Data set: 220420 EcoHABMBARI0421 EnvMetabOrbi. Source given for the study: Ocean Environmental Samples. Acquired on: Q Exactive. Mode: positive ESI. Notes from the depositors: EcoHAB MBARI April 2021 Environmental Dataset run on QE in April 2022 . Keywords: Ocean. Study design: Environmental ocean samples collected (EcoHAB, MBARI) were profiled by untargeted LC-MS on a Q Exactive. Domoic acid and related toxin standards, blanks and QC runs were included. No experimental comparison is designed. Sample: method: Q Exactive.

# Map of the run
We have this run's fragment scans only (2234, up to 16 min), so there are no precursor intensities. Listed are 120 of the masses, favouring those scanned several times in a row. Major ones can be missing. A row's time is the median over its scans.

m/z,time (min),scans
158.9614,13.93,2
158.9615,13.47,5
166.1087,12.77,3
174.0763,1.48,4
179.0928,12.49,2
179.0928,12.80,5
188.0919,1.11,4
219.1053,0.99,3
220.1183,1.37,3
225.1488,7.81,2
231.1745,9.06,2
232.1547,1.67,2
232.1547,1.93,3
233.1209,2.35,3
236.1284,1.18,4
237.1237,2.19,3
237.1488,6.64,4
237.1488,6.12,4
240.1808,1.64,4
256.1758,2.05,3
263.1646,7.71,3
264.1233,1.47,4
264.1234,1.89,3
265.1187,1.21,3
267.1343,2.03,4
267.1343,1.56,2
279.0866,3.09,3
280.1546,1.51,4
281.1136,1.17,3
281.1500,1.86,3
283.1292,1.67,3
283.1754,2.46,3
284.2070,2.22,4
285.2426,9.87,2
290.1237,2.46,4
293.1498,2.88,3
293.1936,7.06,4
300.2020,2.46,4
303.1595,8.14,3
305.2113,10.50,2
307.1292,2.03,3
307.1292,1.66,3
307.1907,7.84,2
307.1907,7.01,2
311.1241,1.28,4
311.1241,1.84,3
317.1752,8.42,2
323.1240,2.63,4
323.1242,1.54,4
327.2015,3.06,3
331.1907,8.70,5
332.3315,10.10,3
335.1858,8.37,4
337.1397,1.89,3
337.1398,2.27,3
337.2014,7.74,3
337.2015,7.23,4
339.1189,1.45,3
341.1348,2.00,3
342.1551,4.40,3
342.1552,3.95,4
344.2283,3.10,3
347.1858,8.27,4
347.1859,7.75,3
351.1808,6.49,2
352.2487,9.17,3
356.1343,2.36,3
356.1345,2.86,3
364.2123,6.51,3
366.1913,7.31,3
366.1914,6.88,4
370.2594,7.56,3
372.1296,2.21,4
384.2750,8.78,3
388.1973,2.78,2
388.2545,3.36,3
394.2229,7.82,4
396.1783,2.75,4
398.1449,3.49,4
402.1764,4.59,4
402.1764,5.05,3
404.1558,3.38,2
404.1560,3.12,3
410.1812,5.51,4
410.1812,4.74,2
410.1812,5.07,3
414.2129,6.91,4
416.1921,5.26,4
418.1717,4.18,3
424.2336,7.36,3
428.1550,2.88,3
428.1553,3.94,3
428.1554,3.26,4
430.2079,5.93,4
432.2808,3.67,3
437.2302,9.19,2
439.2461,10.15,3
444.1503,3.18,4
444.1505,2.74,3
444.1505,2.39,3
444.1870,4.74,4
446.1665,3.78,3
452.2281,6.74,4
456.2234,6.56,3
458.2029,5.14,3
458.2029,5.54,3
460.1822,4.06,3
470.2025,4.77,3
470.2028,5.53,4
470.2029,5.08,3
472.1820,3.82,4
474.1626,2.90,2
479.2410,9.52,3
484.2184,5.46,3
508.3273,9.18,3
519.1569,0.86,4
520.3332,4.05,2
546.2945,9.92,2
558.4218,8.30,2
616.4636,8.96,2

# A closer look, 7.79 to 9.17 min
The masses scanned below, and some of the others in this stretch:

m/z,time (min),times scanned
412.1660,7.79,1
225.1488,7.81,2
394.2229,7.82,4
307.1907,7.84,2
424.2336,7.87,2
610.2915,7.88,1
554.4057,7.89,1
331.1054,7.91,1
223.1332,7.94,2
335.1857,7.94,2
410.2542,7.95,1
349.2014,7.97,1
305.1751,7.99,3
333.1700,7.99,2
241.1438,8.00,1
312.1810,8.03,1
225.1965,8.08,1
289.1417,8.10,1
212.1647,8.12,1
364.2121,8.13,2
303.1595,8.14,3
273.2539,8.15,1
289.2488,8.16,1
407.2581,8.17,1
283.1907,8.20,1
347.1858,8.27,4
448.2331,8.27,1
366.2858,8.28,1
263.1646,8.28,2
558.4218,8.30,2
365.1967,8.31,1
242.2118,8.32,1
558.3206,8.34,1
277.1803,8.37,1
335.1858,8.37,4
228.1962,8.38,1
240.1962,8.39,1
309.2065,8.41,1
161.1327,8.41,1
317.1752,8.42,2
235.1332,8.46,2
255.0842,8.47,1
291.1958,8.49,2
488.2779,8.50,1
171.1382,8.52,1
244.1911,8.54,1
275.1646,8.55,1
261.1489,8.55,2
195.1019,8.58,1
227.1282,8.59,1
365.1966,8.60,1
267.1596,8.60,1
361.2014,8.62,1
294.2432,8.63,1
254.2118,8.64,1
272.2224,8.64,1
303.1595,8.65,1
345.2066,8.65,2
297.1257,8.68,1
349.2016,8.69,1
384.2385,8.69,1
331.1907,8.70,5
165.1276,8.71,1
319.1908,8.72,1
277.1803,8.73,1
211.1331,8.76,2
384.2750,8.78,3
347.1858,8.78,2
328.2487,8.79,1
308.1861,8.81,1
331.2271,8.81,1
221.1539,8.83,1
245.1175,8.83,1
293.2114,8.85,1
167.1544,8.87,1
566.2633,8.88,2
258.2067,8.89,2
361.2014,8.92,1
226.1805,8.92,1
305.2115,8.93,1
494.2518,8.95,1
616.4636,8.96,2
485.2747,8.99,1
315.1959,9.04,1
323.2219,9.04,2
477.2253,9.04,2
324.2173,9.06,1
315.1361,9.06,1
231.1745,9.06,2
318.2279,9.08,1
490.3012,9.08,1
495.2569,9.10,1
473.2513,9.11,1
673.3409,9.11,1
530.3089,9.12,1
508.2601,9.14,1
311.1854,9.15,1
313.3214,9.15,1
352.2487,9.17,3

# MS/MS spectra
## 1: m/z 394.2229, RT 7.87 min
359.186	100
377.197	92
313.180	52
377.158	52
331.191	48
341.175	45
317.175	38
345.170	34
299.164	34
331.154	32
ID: Likely formula C21H28O6 ([M+NH4]+, ion C21H32NO6+).
Annotated peaks:
377.197 C21H29O6+
359.186 C21H27O5+
345.170 C20H25O5+
341.175 C21H25O4+
331.191 C20H27O4+
331.154 C19H23O5+
317.175 C19H25O4+
313.180 C20H25O3+
299.164 C19H23O3+

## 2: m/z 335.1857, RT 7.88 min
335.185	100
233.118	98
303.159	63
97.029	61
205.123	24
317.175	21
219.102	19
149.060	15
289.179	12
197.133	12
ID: The ion is C19H27O5+.
Annotated peaks:
335.185 precursor
317.175 C19H25O4+
303.159 C18H23O4+
233.118 C14H17O3+
219.102 C13H15O3+
205.123 C13H17O2+
197.133 C15H17+
149.060 C9H9O2+
97.029 C5H5O2+

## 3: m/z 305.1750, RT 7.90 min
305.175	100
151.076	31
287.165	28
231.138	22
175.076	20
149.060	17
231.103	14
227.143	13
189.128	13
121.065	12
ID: The ion is C18H25O4+.
Annotated peaks:
305.175 precursor
287.165 C18H23O3+
231.138 C15H19O2+
231.103 C14H15O3+
227.143 C16H19O+
189.128 C13H17O+
175.076 C11H11O2+
151.076 C9H11O2+
149.060 C9H9O2+
121.065 C8H9O+

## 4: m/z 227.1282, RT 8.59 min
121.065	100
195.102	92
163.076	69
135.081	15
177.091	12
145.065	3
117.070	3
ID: The ion is C12H19O4+.
Annotated peaks:
195.102 C11H15O3+
177.091 C11H13O2+
163.076 C10H11O2+
135.081 C9H11O+
121.065 C8H9O+

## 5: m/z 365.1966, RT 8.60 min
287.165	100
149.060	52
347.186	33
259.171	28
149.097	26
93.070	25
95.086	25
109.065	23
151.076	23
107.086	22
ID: Likely formula C20H28O6 ([M+H]+, ion C20H29O6+).
Annotated peaks:
347.186 C20H27O5+
287.165 C18H23O3+
151.076 C9H11O2+
149.097 C10H13O+
149.060 C9H9O2+
109.065 C7H9O+
107.086 C8H11+
95.086 C7H11+
93.070 C7H9+
Candidates for C20H28O6 [M+H]+, with the chance of each:
CC(=O)OC1CCC(C)(C)C2(O)C(O)C3C(=O)C4=C(CC3CC12)OCC4 10%
COC(=O)C1(C)CCCC2(C)C1CCC1(O)OC12CCC1=CCOC1=O 4%
none of these 86%

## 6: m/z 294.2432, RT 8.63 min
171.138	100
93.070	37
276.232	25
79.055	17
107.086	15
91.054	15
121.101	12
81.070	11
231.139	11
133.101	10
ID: The ion is C18H32NO2+.
Annotated peaks:
276.232 C18H30NO+
171.138 C10H19O2+
133.101 C10H13+
121.101 C9H13+
107.086 C8H11+
93.070 C7H9+
91.054 C7H7+
81.070 C6H9+
79.055 C6H7+

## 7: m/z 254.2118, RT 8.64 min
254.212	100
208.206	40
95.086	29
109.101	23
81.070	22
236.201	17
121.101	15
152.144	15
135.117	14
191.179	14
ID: The ion is C15H28NO2+.
Annotated peaks:
254.212 precursor
236.201 C15H26NO+
208.206 C14H26N+
191.179 C14H23+
152.144 C10H18N+
135.117 C10H15+
121.101 C9H13+
109.101 C8H13+
95.086 C7H11+
81.070 C6H9+

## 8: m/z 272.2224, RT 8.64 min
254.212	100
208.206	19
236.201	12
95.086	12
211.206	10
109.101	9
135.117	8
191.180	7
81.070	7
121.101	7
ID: Likely formula C15H29NO3 ([M+H]+, ion C15H30NO3+).
Annotated peaks:
254.212 C15H28NO2+
236.201 C15H26NO+
211.206 C14H27O+
208.206 C14H26N+
191.180 C14H23+
135.117 C10H15+
121.101 C9H13+
109.101 C8H13+
95.086 C7H11+
81.070 C6H9+
Candidates for C15H29NO3 [M+H]+, with the chance of each:
15-amino-15-oxopentadecanoic acid, NC(=O)CCCCCCCCCCCCCC(=O)O (in silico) 16%
none of these 84%

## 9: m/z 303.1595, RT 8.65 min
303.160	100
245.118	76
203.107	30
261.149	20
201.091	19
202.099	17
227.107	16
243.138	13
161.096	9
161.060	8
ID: The ion is C18H23O4+.
Annotated peaks:
303.160 precursor
261.149 C16H21O3+
245.118 C15H17O3+
243.138 C16H19O2+
227.107 C15H15O2+
203.107 C13H15O2+
202.099 C13H14O2+•
201.091 C13H13O2+
161.096 C11H13O+
161.060 C10H9O2+

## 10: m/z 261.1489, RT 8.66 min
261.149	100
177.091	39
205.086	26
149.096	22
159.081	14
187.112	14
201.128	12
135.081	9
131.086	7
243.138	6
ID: The ion is C16H21O3+.
Annotated peaks:
261.149 precursor
243.138 C16H19O2+
205.086 C12H13O3+
201.128 C14H17O+
187.112 C13H15O+
177.091 C11H13O2+
159.081 C11H11O+
149.096 C10H13O+
135.081 C9H11O+
131.086 C10H11+

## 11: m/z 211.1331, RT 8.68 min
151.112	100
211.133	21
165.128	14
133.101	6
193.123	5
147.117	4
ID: Likely formula C12H18O3 ([M+H]+, ion C12H19O3+).
Annotated peaks:
211.133 precursor
193.123 C12H17O2+
165.128 C11H17O+
151.112 C10H15O+
133.101 C10H13+
Candidates for C12H18O3 [M+H]+, with the chance of each:
Jasmonic acid, CCC=CCC1C(=O)CCC1CC(=O)O 21%
CCCc1oc(CCC(=O)O)c(C)c1C (in silico) 9%
none of these 70%

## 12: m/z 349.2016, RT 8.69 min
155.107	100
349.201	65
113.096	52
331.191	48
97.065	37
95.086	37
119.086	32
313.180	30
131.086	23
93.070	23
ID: The ion is C20H29O5+.
Annotated peaks:
349.201 precursor
331.191 C20H27O4+
313.180 C20H25O3+
155.107 C9H15O2+
131.086 C10H11+
119.086 C9H11+
113.096 C7H13O+
97.065 C6H9O+
95.086 C7H11+
93.070 C7H9+

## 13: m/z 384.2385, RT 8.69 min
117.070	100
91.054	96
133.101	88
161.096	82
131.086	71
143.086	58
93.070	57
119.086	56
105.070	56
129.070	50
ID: Likely formula C20H30O6 ([M+NH4]+, ion C20H34NO6+).
Annotated peaks:
161.096 C11H13O+
143.086 C11H11+
133.101 C10H13+
131.086 C10H11+
129.070 C10H9+
119.086 C9H11+
117.070 C9H9+
105.070 C8H9+
93.070 C7H9+
91.054 C7H7+

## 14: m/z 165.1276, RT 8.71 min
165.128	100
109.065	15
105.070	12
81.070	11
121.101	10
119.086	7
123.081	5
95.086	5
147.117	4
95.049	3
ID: The ion is C11H17O+.
Annotated peaks:
165.128 precursor
147.117 C11H15+
123.081 C8H11O+
121.101 C9H13+
119.086 C9H11+
109.065 C7H9O+
105.070 C8H9+
95.086 C7H11+
95.049 C6H7O+
81.070 C6H9+

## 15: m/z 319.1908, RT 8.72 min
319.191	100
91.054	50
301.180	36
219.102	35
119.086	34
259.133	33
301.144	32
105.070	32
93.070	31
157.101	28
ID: The ion is C19H27O4+.
Annotated peaks:
319.191 precursor
301.180 C19H25O3+
259.133 C16H19O3+
219.102 C13H15O3+
157.101 C12H13+
119.086 C9H11+
105.070 C8H9+
93.070 C7H9+
91.054 C7H7+

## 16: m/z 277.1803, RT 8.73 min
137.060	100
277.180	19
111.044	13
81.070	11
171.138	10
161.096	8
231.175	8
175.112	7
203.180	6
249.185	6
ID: The ion is C17H25O3+.
Annotated peaks:
277.180 precursor
249.185 C16H25O2+
231.175 C16H23O+
203.180 C15H23+
175.112 C12H15O+
171.138 C10H19O2+
161.096 C11H13O+
137.060 C8H9O2+
111.044 C6H7O2+
81.070 C6H9+

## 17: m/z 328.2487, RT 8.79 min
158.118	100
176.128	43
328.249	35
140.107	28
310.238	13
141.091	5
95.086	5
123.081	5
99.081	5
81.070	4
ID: C18H33NO4, [M+H]+: CC(C)CC1NC(=O)CCCCCCCC(C)OC(=O)CC1O or an isomer (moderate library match).
Annotated peaks:
328.249 precursor
310.238 C18H32NO3+
176.128 C8H18NO3+
158.118 C8H16NO2+
140.107 C8H14NO+
123.081 C8H11O+

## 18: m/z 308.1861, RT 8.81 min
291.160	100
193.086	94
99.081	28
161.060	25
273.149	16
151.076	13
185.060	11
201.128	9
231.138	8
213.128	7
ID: Likely formula C17H22O4 ([M+NH4]+, ion C17H26NO4+).
Annotated peaks:
291.160 C17H23O4+
273.149 C17H21O3+
231.138 C15H19O2+
213.128 C15H17O+
201.128 C14H17O+
193.086 C11H13O3+
161.060 C10H9O2+
151.076 C9H11O2+
99.081 C6H11O+

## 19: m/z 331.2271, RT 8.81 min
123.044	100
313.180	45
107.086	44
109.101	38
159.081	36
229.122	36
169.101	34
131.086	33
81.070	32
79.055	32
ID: The ion is C21H31O3+.
Annotated peaks:
229.122 C15H17O2+
169.101 C13H13+
159.081 C11H11O+
131.086 C10H11+
123.044 C7H7O2+
109.101 C8H13+
107.086 C8H11+
81.070 C6H9+
79.055 C6H7+

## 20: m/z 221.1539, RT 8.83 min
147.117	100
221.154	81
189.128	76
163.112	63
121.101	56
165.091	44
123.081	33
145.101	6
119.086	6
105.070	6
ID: The ion is C14H21O2+.
Annotated peaks:
221.154 precursor
189.128 C13H17O+
165.091 C10H13O2+
163.112 C11H15O+
147.117 C11H15+
145.101 C11H13+
123.081 C8H11O+
121.101 C9H13+
119.086 C9H11+
105.070 C8H9+

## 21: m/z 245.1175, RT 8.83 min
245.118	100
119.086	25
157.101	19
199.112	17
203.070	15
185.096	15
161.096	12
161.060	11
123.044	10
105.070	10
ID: The ion is C15H17O3+.
Annotated peaks:
245.118 precursor
203.070 C12H11O3+
199.112 C14H15O+
185.096 C13H13O+
161.096 C11H13O+
161.060 C10H9O2+
157.101 C12H13+
123.044 C7H7O2+
119.086 C9H11+
105.070 C8H9+

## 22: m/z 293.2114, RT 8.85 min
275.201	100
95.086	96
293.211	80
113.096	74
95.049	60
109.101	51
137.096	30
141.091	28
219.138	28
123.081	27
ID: The ion is C18H29O3+.
Annotated peaks:
293.211 precursor
275.201 C18H27O2+
219.138 C14H19O2+
141.091 C8H13O2+
137.096 C9H13O+
123.081 C8H11O+
113.096 C7H13O+
109.101 C8H13+
95.086 C7H11+
95.049 C6H7O+

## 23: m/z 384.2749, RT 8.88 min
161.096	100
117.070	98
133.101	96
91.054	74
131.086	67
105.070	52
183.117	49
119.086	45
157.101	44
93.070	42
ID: The ion is C21H38NO5+.
Annotated peaks:
183.117 C14H15+
161.096 C11H13O+
157.101 C12H13+
133.101 C10H13+
131.086 C10H11+
119.086 C9H11+
117.070 C9H9+
105.070 C8H9+
93.070 C7H9+
91.054 C7H7+

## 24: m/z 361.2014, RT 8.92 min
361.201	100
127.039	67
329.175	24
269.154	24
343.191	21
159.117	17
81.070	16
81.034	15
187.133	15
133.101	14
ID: The ion is C21H29O5+.
Annotated peaks:
361.201 precursor
343.191 C21H27O4+
329.175 C20H25O4+
269.154 C18H21O2+
187.133 C10H19O3+
159.117 C12H15+
133.101 C10H13+
127.039 C6H7O3+
81.070 C6H9+
81.034 C5H5O+

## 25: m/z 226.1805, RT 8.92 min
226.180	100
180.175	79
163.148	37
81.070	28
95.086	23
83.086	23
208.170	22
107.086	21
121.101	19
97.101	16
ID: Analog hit: Brassylic acid | O=C(O)CCCCCCCCCCCC(=O)O | [M+H-H2O]+ | delta -0.9840 | +HN -O. That gives C13H24NO2+. Likely change: O replaced by NH (such as acid to amide). The scaffold is a hypothesis.
Annotated peaks:
226.180 precursor
208.170 C13H22NO+
180.175 C12H22N+
163.148 C12H19+
121.101 C9H13+
107.086 C8H11+
97.101 C7H13+
95.086 C7H11+
83.086 C6H11+
81.070 C6H9+

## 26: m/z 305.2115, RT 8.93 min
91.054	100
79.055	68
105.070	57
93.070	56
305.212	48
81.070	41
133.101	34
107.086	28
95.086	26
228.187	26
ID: The ion is C19H29O3+.
Annotated peaks:
305.212 precursor
133.101 C10H13+
107.086 C8H11+
105.070 C8H9+
95.086 C7H11+
93.070 C7H9+
91.054 C7H7+
81.070 C6H9+
79.055 C6H7+

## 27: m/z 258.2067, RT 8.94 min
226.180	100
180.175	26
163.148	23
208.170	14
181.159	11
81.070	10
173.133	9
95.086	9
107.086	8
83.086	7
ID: The ion is C14H28NO3+. Likely class: Fatty Acyls.
Annotated peaks:
226.180 C13H24NO2+
208.170 C13H22NO+
181.159 C12H21O+
180.175 C12H22N+
173.133 C13H17+
163.148 C12H19+
107.086 C8H11+
95.086 C7H11+
83.086 C6H11+
81.070 C6H9+

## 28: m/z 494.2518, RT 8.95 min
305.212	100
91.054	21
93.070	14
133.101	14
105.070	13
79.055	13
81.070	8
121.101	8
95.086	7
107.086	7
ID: The ion is C22H41NO9P+. This ion alone may not settle the call.
Annotated peaks:
305.212 C19H29O3+
133.101 C10H13+
121.101 C9H13+
107.086 C8H11+
105.070 C8H9+
95.086 C7H11+
93.070 C7H9+
91.054 C7H7+
81.070 C6H9+
79.055 C6H7+

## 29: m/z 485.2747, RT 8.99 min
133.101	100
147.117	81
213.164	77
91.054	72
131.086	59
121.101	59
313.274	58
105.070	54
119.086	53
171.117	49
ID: A weak lead: MGMG 16:4, C25H40O9, [M+H]+.
Annotated peaks:
313.274 C19H37O3+
213.164 C16H21+
171.117 C13H15+
147.117 C11H15+
133.101 C10H13+
131.086 C10H11+
121.101 C9H13+
119.086 C9H11+
105.070 C8H9+
91.054 C7H7+

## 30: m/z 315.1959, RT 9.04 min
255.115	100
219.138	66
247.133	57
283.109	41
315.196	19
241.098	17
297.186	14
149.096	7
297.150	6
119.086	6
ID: Best ion formula, uncertain: C20H27O3+.

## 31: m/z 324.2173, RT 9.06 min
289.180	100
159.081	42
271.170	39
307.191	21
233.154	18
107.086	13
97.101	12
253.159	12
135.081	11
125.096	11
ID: A weak lead: FA 18:5;O2, C18H26O4, [M+NH4]+.
Annotated peaks:
307.191 C18H27O4+
289.180 C18H25O3+
271.170 C18H23O2+
253.159 C18H21O+
233.154 C15H21O2+
159.081 C11H11O+
135.081 C9H11O+
125.096 C8H13O+
107.086 C8H11+
97.101 C7H13+

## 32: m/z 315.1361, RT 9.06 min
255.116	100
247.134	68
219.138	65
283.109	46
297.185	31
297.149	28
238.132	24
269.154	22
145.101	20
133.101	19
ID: Ranked ion formulas (unconfirmed): C15H24O5P+, score 0.44. Precursor loses CH4O to 283.109, C2H4O2 to 255.116. Fragments with one fitting formula: 145.101 C11H13+, 133.101 C10H13+.

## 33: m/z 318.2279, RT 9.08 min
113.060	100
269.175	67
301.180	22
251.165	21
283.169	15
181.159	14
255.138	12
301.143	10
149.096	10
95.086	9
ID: Likely formula C16H28O5 ([M+NH4]+, ion C16H32NO5+).
Annotated peaks:
269.175 C15H25O4+
251.165 C15H23O3+
181.159 C12H21O+
149.096 C10H13O+
113.060 C6H9O2+
95.086 C7H11+

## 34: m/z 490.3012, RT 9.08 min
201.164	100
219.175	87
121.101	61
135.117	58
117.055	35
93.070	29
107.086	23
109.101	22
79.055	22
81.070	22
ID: Best ion formula, uncertain: C24H44NO9+.
Annotated peaks:
219.175 C15H23O+
201.164 C15H21+
135.117 C10H15+
121.101 C9H13+
117.055 C5H9O3+
109.101 C8H13+
107.086 C8H11+
93.070 C7H9+
81.070 C6H9+
79.055 C6H7+

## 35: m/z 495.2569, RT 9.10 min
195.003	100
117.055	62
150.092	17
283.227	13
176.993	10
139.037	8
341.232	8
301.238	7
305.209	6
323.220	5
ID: Best ion formula, uncertain: C24H40NaO9+. This ion alone may not settle the call.

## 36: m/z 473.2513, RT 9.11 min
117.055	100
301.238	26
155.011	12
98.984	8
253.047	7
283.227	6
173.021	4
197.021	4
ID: A weak lead: LPG 14:0;O, C20H41O10P, [M+H]+.
Annotated peaks:
301.238 C17H33O4+
283.227 C17H31O3+
253.047 C8H14O7P+
197.021 C5H10O6P+
173.021 C3H10O6P+
155.011 C3H8O5P+
117.055 C5H9O3+
98.984 H4O4P+

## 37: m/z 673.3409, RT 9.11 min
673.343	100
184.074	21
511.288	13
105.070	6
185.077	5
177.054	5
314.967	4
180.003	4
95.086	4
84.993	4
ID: Precursor loses C6H10O5 to 511.288. Fragments with one fitting formula: 105.070 C8H9+, 95.086 C7H11+.

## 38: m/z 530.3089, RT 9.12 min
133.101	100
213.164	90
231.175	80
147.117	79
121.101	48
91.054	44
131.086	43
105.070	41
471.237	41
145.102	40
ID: Best ion formula, uncertain: C28H45NNaO7+. This ion alone may not settle the call.
Annotated peaks:
471.237 C25H36NaO7+
231.175 C16H23O+
213.164 C16H21+
147.117 C11H15+
145.102 C11H13+
133.101 C10H13+
131.086 C10H11+
121.101 C9H13+
105.070 C8H9+
91.054 C7H7+

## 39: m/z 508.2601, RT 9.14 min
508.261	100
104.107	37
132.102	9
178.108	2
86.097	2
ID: Ranked ion formulas (unconfirmed): C19H42NO14+, score 0.54. Fragments with one fitting formula: 132.102 C6H14NO2+, 104.107 C5H14NO+.

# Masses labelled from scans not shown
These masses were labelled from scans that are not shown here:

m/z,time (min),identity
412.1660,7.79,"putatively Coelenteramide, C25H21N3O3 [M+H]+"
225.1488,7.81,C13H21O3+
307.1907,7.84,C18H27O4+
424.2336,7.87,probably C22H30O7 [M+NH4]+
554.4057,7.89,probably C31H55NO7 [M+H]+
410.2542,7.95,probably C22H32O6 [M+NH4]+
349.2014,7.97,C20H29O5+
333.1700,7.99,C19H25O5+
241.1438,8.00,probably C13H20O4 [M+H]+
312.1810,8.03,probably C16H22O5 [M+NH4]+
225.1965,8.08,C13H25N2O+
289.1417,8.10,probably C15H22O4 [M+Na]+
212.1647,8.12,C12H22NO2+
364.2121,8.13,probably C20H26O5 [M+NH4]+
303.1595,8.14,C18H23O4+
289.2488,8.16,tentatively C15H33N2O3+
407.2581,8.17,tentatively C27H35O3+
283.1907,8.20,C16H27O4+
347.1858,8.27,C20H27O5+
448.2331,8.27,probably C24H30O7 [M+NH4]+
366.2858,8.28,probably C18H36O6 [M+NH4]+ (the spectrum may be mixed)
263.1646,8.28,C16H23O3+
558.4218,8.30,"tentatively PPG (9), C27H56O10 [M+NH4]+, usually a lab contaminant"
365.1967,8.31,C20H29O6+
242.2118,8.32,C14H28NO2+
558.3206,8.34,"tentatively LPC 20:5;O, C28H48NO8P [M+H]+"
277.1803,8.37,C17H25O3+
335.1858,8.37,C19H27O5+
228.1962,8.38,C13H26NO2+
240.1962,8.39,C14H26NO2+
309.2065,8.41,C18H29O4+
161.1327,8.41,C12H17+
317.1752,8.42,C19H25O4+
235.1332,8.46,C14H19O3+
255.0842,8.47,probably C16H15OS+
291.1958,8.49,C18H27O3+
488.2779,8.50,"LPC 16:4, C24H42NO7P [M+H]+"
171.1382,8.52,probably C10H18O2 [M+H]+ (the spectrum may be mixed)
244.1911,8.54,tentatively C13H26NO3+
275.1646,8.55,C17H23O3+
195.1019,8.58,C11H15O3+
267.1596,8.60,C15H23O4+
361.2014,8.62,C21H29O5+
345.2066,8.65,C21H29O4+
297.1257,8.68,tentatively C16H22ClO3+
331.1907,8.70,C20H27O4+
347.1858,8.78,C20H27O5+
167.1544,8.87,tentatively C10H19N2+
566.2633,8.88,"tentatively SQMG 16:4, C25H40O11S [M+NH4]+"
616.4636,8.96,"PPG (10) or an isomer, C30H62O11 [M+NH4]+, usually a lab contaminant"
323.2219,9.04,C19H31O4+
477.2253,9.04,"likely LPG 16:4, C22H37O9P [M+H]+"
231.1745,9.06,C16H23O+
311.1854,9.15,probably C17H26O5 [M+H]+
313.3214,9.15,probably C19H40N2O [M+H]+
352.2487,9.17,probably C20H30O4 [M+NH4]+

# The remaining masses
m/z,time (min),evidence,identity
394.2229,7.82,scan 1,probably C21H28O6 [M+NH4]+
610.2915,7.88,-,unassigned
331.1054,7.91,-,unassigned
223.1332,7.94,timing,probably [M+H-H2O]+ of the molecule that gives 241.1438 (C13H20O4)
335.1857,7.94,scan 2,C19H27O5+
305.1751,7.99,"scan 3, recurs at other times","C18H25O4+ (perhaps background, or a peak's tail)"
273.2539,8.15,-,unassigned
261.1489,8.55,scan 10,C16H21O3+
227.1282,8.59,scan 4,C12H19O4+
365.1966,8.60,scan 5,probably C20H28O6 [M+H]+
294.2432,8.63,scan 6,C18H32NO2+
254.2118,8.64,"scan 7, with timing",probably [M+H-H2O]+ of the molecule that gives 272.2224 (C15H29NO3)
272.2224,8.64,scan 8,probably C15H29NO3 [M+H]+
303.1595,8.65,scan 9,C18H23O4+
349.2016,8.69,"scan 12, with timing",probably [M+H-H2O]+ of the molecule that gives 384.2385 (C20H30O6)
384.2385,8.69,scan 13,probably C20H30O6 [M+NH4]+
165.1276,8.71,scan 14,C11H17O+
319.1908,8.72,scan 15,C19H27O4+
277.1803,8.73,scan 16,C17H25O3+
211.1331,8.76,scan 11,probably C12H18O3 [M+H]+
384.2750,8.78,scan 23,C21H38NO5+
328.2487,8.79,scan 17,"tentatively CC(C)CC1NC(=O)CCCCCCCC(C)OC(=O)CC1O or an isomer, C18H33NO4 [M+H]+"
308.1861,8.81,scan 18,probably C17H22O4 [M+NH4]+
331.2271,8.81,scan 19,C21H31O3+
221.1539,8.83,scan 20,C14H21O2+
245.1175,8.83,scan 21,C15H17O3+
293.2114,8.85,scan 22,C18H29O3+
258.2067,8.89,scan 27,C14H28NO3+
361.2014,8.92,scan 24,C21H29O5+
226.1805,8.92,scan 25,C13H24NO2+
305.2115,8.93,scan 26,C19H29O3+
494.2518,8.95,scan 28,probably C22H41NO9P+
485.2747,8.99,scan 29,"tentatively MGMG 16:4, C25H40O9 [M+H]+"
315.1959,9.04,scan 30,tentatively C20H27O3+
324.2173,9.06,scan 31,"tentatively FA 18:5;O2, C18H26O4 [M+NH4]+"
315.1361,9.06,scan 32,unassigned
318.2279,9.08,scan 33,probably C16H28O5 [M+NH4]+
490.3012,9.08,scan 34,tentatively C24H44NO9+
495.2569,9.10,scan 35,tentatively C24H40NaO9+
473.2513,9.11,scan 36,"tentatively LPG 14:0;O, C20H41O10P [M+H]+"
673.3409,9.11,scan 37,unassigned
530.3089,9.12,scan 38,tentatively C28H45NNaO7+
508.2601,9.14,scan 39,unassigned

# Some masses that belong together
- At 8.00 min, 2 masses probably come from one molecule, C13H20O4: 241.1438 [M+H]+ and 223.1332 [M+H-H2O]+.
- At 8.64 min, 2 masses probably come from one molecule, C15H29NO3: 272.2224 [M+H]+ and 254.2118 [M+H-H2O]+.
- At 8.69 min, 2 masses probably come from one molecule, C20H30O6: 384.2385 [M+NH4]+ and 349.2016 [M+H-H2O]+.